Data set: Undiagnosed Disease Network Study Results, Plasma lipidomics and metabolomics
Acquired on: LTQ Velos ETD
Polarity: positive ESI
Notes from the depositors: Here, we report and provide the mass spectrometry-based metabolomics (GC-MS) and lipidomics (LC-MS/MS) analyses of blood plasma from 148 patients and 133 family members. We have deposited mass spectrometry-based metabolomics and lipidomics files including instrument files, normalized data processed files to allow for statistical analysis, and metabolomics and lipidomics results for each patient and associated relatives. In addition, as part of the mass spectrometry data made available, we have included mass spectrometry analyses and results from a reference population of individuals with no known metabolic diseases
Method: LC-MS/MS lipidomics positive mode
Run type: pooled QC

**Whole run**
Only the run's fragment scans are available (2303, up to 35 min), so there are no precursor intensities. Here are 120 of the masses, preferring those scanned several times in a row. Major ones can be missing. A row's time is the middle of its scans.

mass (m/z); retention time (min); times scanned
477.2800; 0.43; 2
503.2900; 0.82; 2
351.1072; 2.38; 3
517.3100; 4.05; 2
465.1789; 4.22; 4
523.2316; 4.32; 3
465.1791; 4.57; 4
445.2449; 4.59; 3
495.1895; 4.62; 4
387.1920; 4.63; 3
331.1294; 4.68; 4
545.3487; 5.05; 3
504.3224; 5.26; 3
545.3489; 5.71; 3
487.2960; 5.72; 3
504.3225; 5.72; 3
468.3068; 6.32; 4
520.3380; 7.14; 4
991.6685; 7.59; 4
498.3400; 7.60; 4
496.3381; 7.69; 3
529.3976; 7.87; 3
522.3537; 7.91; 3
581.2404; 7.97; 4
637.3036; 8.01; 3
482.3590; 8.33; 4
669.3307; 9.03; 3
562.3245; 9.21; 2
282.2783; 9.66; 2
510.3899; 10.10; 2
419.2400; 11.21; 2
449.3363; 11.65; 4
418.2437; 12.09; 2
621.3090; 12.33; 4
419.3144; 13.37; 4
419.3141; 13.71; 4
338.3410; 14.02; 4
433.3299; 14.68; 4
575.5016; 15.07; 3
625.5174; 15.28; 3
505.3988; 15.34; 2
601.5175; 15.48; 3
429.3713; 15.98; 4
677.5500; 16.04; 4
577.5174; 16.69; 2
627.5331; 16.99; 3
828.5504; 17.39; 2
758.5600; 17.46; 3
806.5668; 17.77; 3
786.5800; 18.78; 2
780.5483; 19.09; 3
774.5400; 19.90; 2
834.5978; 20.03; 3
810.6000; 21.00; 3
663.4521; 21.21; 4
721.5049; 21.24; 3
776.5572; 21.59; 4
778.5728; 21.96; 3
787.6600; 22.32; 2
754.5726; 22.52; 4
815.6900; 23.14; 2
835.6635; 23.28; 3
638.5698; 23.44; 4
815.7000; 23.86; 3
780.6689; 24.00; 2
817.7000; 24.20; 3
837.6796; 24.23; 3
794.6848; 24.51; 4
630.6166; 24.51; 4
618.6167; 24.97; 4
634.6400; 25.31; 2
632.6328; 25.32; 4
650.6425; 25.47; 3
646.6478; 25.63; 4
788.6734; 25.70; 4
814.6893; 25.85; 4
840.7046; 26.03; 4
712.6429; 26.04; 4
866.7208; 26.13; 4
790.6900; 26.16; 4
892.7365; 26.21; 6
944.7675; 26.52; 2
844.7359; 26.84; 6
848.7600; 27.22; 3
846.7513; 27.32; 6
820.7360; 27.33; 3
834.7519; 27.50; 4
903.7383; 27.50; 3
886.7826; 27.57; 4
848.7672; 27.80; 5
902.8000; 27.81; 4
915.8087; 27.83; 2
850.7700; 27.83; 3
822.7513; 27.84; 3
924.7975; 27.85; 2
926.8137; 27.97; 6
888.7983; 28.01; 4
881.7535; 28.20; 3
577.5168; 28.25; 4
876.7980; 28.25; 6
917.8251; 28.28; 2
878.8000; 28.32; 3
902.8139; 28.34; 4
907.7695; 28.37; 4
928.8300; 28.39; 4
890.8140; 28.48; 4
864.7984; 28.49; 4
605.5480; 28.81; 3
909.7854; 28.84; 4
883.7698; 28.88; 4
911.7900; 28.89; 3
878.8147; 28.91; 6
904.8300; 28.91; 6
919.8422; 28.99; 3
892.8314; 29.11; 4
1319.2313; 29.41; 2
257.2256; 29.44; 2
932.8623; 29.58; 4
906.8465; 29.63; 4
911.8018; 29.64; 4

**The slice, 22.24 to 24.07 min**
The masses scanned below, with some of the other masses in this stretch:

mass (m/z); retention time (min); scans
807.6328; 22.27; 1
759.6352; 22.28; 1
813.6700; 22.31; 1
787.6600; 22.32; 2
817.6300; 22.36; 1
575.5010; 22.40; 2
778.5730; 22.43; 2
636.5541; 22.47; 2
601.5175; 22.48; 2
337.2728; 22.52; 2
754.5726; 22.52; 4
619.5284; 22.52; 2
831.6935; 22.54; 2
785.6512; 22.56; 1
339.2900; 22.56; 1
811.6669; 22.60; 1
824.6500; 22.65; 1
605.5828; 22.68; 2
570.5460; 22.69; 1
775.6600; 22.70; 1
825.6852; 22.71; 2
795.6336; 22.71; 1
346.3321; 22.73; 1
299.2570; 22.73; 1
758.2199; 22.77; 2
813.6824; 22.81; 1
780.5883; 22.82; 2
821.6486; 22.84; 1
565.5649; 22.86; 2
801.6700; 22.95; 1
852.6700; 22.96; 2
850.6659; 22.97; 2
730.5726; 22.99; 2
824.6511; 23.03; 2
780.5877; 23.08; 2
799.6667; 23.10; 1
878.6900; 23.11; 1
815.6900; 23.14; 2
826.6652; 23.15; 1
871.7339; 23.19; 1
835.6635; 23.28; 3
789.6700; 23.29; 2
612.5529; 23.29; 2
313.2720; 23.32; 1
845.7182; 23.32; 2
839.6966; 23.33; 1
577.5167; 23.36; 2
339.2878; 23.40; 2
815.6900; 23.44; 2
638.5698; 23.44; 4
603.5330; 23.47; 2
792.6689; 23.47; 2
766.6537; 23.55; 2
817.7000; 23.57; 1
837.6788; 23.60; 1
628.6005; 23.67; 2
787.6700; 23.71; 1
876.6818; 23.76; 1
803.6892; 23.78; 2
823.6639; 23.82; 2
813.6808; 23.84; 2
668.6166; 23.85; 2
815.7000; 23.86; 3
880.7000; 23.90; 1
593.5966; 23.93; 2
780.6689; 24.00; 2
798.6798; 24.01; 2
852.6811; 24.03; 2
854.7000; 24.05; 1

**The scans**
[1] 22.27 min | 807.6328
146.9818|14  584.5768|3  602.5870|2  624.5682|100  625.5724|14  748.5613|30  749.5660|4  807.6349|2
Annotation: A weak lead: SM 40:2;O2, C45H89N2O6P, [M+Na]+.
Peak assignments:
146.9818: C2H5NaO4P+
624.5682: C40H75NNaO2+
748.5613: C42H80NNaO6P+ (C3H9N lost)
807.6349: C45H89N2NaO6P+ precursor

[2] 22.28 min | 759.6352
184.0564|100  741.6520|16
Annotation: Tentative composition C43H88N2O6P+. A better scan would help confirm this. Much of the strong signal is not assigned to this ion.

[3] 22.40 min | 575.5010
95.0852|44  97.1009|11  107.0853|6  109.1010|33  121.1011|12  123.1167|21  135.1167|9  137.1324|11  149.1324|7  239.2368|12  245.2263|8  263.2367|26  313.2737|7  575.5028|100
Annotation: Ion formula C37H67O4+; adduct and structure open.
Peak assignments:
95.0852: C7H11+
97.1009: C7H13+
107.0853: C8H11+
109.1010: C8H13+
121.1011: C9H13+
123.1167: C9H15+
135.1167: C10H15+
137.1324: C10H17+
149.1324: C11H17+
239.2368: C16H31O+
245.2263: C18H29+
263.2367: C18H31O+
313.2737: C19H37O3+
575.5028: C37H67O4+ precursor

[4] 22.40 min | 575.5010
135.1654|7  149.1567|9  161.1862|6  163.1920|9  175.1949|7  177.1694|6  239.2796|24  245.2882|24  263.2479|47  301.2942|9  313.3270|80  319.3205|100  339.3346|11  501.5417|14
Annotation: Tentative composition C37H67O4+. A better scan would help confirm this.

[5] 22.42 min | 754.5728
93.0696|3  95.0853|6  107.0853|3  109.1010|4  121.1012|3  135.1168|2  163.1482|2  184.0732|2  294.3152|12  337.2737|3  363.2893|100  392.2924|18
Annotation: Ion formula C43H81NO7P+; adduct and structure open. Likely class: Glycerophospholipids.
Peak assignments:
95.0853: C7H11+
294.3152: C20H40N+
363.2893: C23H39O3+
392.2924: C20H43NO4P+

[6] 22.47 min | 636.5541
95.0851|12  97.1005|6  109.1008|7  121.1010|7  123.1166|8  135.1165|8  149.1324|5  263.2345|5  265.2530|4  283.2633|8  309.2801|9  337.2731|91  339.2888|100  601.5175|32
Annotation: The fragments point to diacylglycerol: DG 18:1_18:2, C39H70O5, [M+NH4]+.
Peak assignments:
95.0851: C7H11+
97.1005: C7H13+
109.1008: C8H13+
121.1010: C9H13+
123.1166: C9H15+
135.1165: C10H15+
149.1324: C11H17+
265.2530: C18H33O+
283.2633: C18H35O2+
337.2731: C21H37O3+
339.2888: C21H39O3+
601.5175: C39H69O4+ (H2O + NH3 lost)

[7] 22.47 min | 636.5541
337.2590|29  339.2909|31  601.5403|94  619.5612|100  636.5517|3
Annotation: Tentative composition C39H74NO5+.

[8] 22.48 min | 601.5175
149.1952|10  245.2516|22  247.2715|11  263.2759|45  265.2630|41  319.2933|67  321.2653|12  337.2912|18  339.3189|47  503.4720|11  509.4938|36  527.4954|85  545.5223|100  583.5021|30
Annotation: Elutes with scan 6, and the two masses fit one molecule, C39H70O5, as [M+NH4]+ there and [M+H-H2O]+ here. So this ion is probably C39H69O4+.

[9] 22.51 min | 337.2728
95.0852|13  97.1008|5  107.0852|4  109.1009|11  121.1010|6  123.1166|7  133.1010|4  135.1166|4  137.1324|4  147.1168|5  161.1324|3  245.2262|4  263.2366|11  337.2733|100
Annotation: Ion formula C21H37O3+; adduct and structure open. Possibly formed in the source.
Peak assignments:
95.0852: C7H11+
97.1008: C7H13+
107.0852: C8H11+
109.1009: C8H13+
121.1010: C9H13+
123.1166: C9H15+
133.1010: C10H13+
135.1166: C10H15+
137.1324: C10H17+
147.1168: C11H15+
161.1324: C12H17+
245.2262: C18H29+ (C3H8O3 lost)
263.2366: C18H31O+ (C3H6O2 lost)
337.2733: C21H37O3+ precursor

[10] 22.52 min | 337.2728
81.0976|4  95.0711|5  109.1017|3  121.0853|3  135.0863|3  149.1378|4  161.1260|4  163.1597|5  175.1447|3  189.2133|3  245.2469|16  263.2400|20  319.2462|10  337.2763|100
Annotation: Fragments with one fitting formula: 121.0853 C5H13O3+.

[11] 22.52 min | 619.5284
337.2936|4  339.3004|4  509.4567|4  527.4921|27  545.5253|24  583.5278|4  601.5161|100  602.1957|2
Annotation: Appears at about the same time as scan 6, and together they fit one molecule, C39H70O5, as [M+NH4]+ there and [M+H]+ here. So this ion is probably C39H71O5+.
Peak assignments:
601.5161: C39H69O4+ (H2O lost)

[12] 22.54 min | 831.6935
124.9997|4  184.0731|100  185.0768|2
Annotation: Ion C47H96N2O7P+, likely [M+H]+ of C47H95N2O7P; structure open.
Peak assignments:
124.9997: C2H6O4P+
184.0731: C5H15NO4P+

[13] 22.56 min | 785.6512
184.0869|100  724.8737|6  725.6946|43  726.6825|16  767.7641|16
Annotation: Tentative composition C45H90N2O6P+. A better scan would help confirm this.

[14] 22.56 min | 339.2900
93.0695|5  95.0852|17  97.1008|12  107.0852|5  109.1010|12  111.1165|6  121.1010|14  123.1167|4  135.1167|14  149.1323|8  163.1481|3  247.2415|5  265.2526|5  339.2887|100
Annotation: A weak lead: MG 18:1, C21H40O4, [M+H-H2O]+.
Peak assignments:
93.0695: C7H9+
95.0852: C7H11+
97.1008: C7H13+
107.0852: C8H11+
109.1010: C8H13+
111.1165: C8H15+
121.1010: C9H13+
123.1167: C9H15+
135.1167: C10H15+
149.1323: C11H17+
163.1481: C12H19+
247.2415: C18H31+ (C3H8O3 lost)
265.2526: C18H33O+ (C3H6O2 lost)
339.2887: C21H39O3+ precursor

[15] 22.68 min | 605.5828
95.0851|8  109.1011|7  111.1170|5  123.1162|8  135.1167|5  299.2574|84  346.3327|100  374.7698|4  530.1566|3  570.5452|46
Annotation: Fragments with one fitting formula: 123.1162 C9H15+, 109.1011 C8H13+, 95.0851 C7H11+.

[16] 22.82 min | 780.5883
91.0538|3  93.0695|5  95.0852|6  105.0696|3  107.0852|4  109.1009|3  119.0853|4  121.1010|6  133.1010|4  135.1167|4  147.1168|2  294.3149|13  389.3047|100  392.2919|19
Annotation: Ion formula C45H83NO7P+; adduct and structure open. Likely class: Glycerophospholipids.
Peak assignments:
93.0695: C7H9+
95.0852: C7H11+
119.0853: C9H11+
121.1010: C9H13+
133.1010: C10H13+
294.3149: C20H40N+
389.3047: C25H41O3+
392.2919: C20H43NO4P+

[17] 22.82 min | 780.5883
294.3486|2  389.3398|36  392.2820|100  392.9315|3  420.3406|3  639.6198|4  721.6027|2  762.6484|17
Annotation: Tentative composition C45H83NO7P+.
Peak assignments:
389.3398: C26H45O2+

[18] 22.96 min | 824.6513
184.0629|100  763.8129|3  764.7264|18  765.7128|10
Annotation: Tentative composition C48H91NO7P+. A better scan would help confirm this. Much of the strong signal is not assigned to this ion.

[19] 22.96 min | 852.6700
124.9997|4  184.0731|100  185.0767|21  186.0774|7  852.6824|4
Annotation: Likely the lipid PC O-42:5 (C50H92NO7P, [M+H]+). The selected precursor is its M+2 isotope peak.

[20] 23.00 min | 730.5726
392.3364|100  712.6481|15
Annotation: Tentative composition C41H81NO7P+. A better scan would help confirm this.

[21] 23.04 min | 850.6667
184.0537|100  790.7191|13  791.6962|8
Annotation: Tentative composition C50H93NO7P+. A better scan would help confirm this.

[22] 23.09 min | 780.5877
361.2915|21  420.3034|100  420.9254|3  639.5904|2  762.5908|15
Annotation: Tentative composition C45H83NO7P+. A better scan would help confirm this.

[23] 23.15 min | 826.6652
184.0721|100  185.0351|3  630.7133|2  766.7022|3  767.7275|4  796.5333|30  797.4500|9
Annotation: Lipid: PC O-40:3 (C48H92NO7P, [M+H]+).
Peak assignments:
184.0721: C5H15NO4P+

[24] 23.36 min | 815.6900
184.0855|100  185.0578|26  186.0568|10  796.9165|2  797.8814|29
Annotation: A weak lead: SM 42:2;O2, C47H93N2O6P, [M+H]+. The selected precursor is its M+2 isotope peak.

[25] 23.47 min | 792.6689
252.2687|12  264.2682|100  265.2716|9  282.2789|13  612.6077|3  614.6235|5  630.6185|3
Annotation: Likely the lipid HexCer 42:2;O2 (C48H91NO8, [M+H-H2O]+).
Peak assignments:
252.2687: C17H34N+
264.2682: C18H34N+
282.2789: C18H36NO+
614.6235: C42H80NO+

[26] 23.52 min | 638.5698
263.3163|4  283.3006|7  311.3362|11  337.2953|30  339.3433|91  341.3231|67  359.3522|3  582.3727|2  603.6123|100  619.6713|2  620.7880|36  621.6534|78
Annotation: Tentative composition C39H76NO5+. A better scan would help confirm this. Much of the strong signal is not assigned to this ion.

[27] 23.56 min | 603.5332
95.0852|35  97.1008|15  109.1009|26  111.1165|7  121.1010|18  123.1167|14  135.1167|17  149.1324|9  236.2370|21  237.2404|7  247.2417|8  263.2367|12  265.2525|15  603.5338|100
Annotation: Ion C39H71O4+, likely [M+H-H2O]+ of C39H72O5; structure open.
Peak assignments:
95.0852: C7H11+
97.1008: C7H13+
109.1009: C8H13+
111.1165: C8H15+
121.1010: C9H13+
123.1167: C9H15+
135.1167: C10H15+
149.1324: C11H17+
247.2417: C18H31+
263.2367: C18H31O+
265.2525: C18H33O+
603.5338: C39H71O4+ precursor

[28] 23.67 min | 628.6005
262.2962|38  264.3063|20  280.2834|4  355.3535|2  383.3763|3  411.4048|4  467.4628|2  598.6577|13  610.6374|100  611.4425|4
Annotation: Ion formula C42H78NO2+; adduct and structure open. A better scan would help confirm this. Much of the strong signal is not assigned to this ion.

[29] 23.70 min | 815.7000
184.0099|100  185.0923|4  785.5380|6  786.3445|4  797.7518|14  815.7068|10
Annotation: Tentative composition C47H96N2O6P+. A better scan would help confirm this.

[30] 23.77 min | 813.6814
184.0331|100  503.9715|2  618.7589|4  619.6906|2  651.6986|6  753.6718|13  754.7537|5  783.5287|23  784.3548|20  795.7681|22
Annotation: Tentative composition C47H94N2O6P+. A better scan would help confirm this. Much of the strong signal is not assigned to this ion.

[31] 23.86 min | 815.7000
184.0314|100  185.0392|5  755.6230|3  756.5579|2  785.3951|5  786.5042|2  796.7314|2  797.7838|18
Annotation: Ion C47H96N2O6P+, likely [M+H]+ of C47H95N2O6P; structure open. Likely class: Sphingolipids. A better scan would help confirm this.

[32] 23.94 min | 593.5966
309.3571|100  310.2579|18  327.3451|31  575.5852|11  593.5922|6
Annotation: Tentative composition C38H77N2O2+. A better scan would help confirm this. Much of the strong signal is not assigned to this ion.

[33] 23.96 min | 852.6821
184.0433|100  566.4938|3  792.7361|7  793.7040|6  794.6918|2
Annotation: Tentative composition C50H95NO7P+. A better scan would help confirm this.

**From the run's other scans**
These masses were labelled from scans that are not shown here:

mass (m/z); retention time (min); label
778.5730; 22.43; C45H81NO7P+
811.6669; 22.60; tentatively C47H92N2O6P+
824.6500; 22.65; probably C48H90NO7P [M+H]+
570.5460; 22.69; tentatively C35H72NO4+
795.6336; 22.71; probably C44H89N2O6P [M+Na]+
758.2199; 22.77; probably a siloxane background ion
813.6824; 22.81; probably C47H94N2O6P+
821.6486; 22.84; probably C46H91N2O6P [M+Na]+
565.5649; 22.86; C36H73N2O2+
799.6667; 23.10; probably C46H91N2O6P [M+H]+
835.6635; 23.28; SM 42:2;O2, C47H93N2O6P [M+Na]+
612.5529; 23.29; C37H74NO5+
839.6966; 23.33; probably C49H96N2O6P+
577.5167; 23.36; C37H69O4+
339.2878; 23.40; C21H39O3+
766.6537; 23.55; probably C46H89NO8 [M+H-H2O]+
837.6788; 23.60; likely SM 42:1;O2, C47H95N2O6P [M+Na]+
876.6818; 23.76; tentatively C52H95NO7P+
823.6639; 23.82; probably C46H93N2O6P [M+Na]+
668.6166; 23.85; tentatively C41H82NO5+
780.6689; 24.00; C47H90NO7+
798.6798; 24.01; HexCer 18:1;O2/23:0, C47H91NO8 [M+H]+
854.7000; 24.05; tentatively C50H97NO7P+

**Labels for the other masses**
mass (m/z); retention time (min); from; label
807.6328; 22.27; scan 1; tentatively SM 40:2;O2, C45H89N2O6P [M+Na]+
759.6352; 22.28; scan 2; tentatively C43H88N2O6P+ (the spectrum may be mixed)
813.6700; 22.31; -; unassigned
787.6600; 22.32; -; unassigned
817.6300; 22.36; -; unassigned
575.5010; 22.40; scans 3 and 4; C37H67O4+
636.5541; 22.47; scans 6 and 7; DG 18:1_18:2, C39H70O5 [M+NH4]+
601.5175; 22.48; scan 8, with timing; probably [M+H-H2O]+ of the molecule that gives 636.5541 (DG 18:1_18:2)
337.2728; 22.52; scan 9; C21H37O3+
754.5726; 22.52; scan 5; C43H81NO7P+
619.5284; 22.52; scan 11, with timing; probably [M+H]+ of the molecule that gives 636.5541 (DG 18:1_18:2)
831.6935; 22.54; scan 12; probably C47H95N2O7P [M+H]+
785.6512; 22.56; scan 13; tentatively C45H90N2O6P+
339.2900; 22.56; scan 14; tentatively MG 18:1, C21H40O4 [M+H-H2O]+
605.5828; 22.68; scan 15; unassigned
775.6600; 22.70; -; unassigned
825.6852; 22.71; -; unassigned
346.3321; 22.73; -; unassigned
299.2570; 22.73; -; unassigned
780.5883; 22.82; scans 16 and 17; C45H83NO7P+
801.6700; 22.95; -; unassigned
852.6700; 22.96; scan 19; perhaps an isotope peak of C50H93NO7P+
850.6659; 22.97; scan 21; tentatively C50H93NO7P+
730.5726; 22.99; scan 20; tentatively C41H81NO7P+
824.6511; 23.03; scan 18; tentatively C48H91NO7P+ (the spectrum may be mixed)
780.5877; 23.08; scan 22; tentatively C45H83NO7P+
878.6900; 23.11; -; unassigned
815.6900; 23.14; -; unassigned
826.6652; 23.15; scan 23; PC O-40:3, C48H92NO7P [M+H]+
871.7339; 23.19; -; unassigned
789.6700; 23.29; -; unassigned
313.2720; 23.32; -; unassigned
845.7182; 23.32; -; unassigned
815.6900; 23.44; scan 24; perhaps an isotope peak of C47H94N2O6P+
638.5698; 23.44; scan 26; tentatively C39H76NO5+ (the spectrum may be mixed)
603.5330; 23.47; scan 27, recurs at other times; probably C39H72O5 [M+H-H2O]+ (perhaps background, or a peak's tail)
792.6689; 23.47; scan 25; likely HexCer 42:2;O2, C48H91NO8 [M+H-H2O]+
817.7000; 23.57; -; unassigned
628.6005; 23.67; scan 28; probably C42H78NO2+ (the spectrum may be mixed)
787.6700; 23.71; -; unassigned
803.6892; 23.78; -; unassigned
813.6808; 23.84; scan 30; tentatively C47H94N2O6P+ (the spectrum may be mixed)
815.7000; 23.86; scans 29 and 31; probably C47H95N2O6P [M+H]+
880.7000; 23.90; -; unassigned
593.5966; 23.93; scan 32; tentatively C38H77N2O2+ (the spectrum may be mixed)
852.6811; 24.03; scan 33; tentatively C50H95NO7P+

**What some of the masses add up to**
- At 22.47 min, 3 masses probably come from one molecule, DG 18:1_18:2 (C39H70O5): 636.5541 [M+NH4]+, 619.5284 [M+H]+ and 601.5175 [M+H-H2O]+.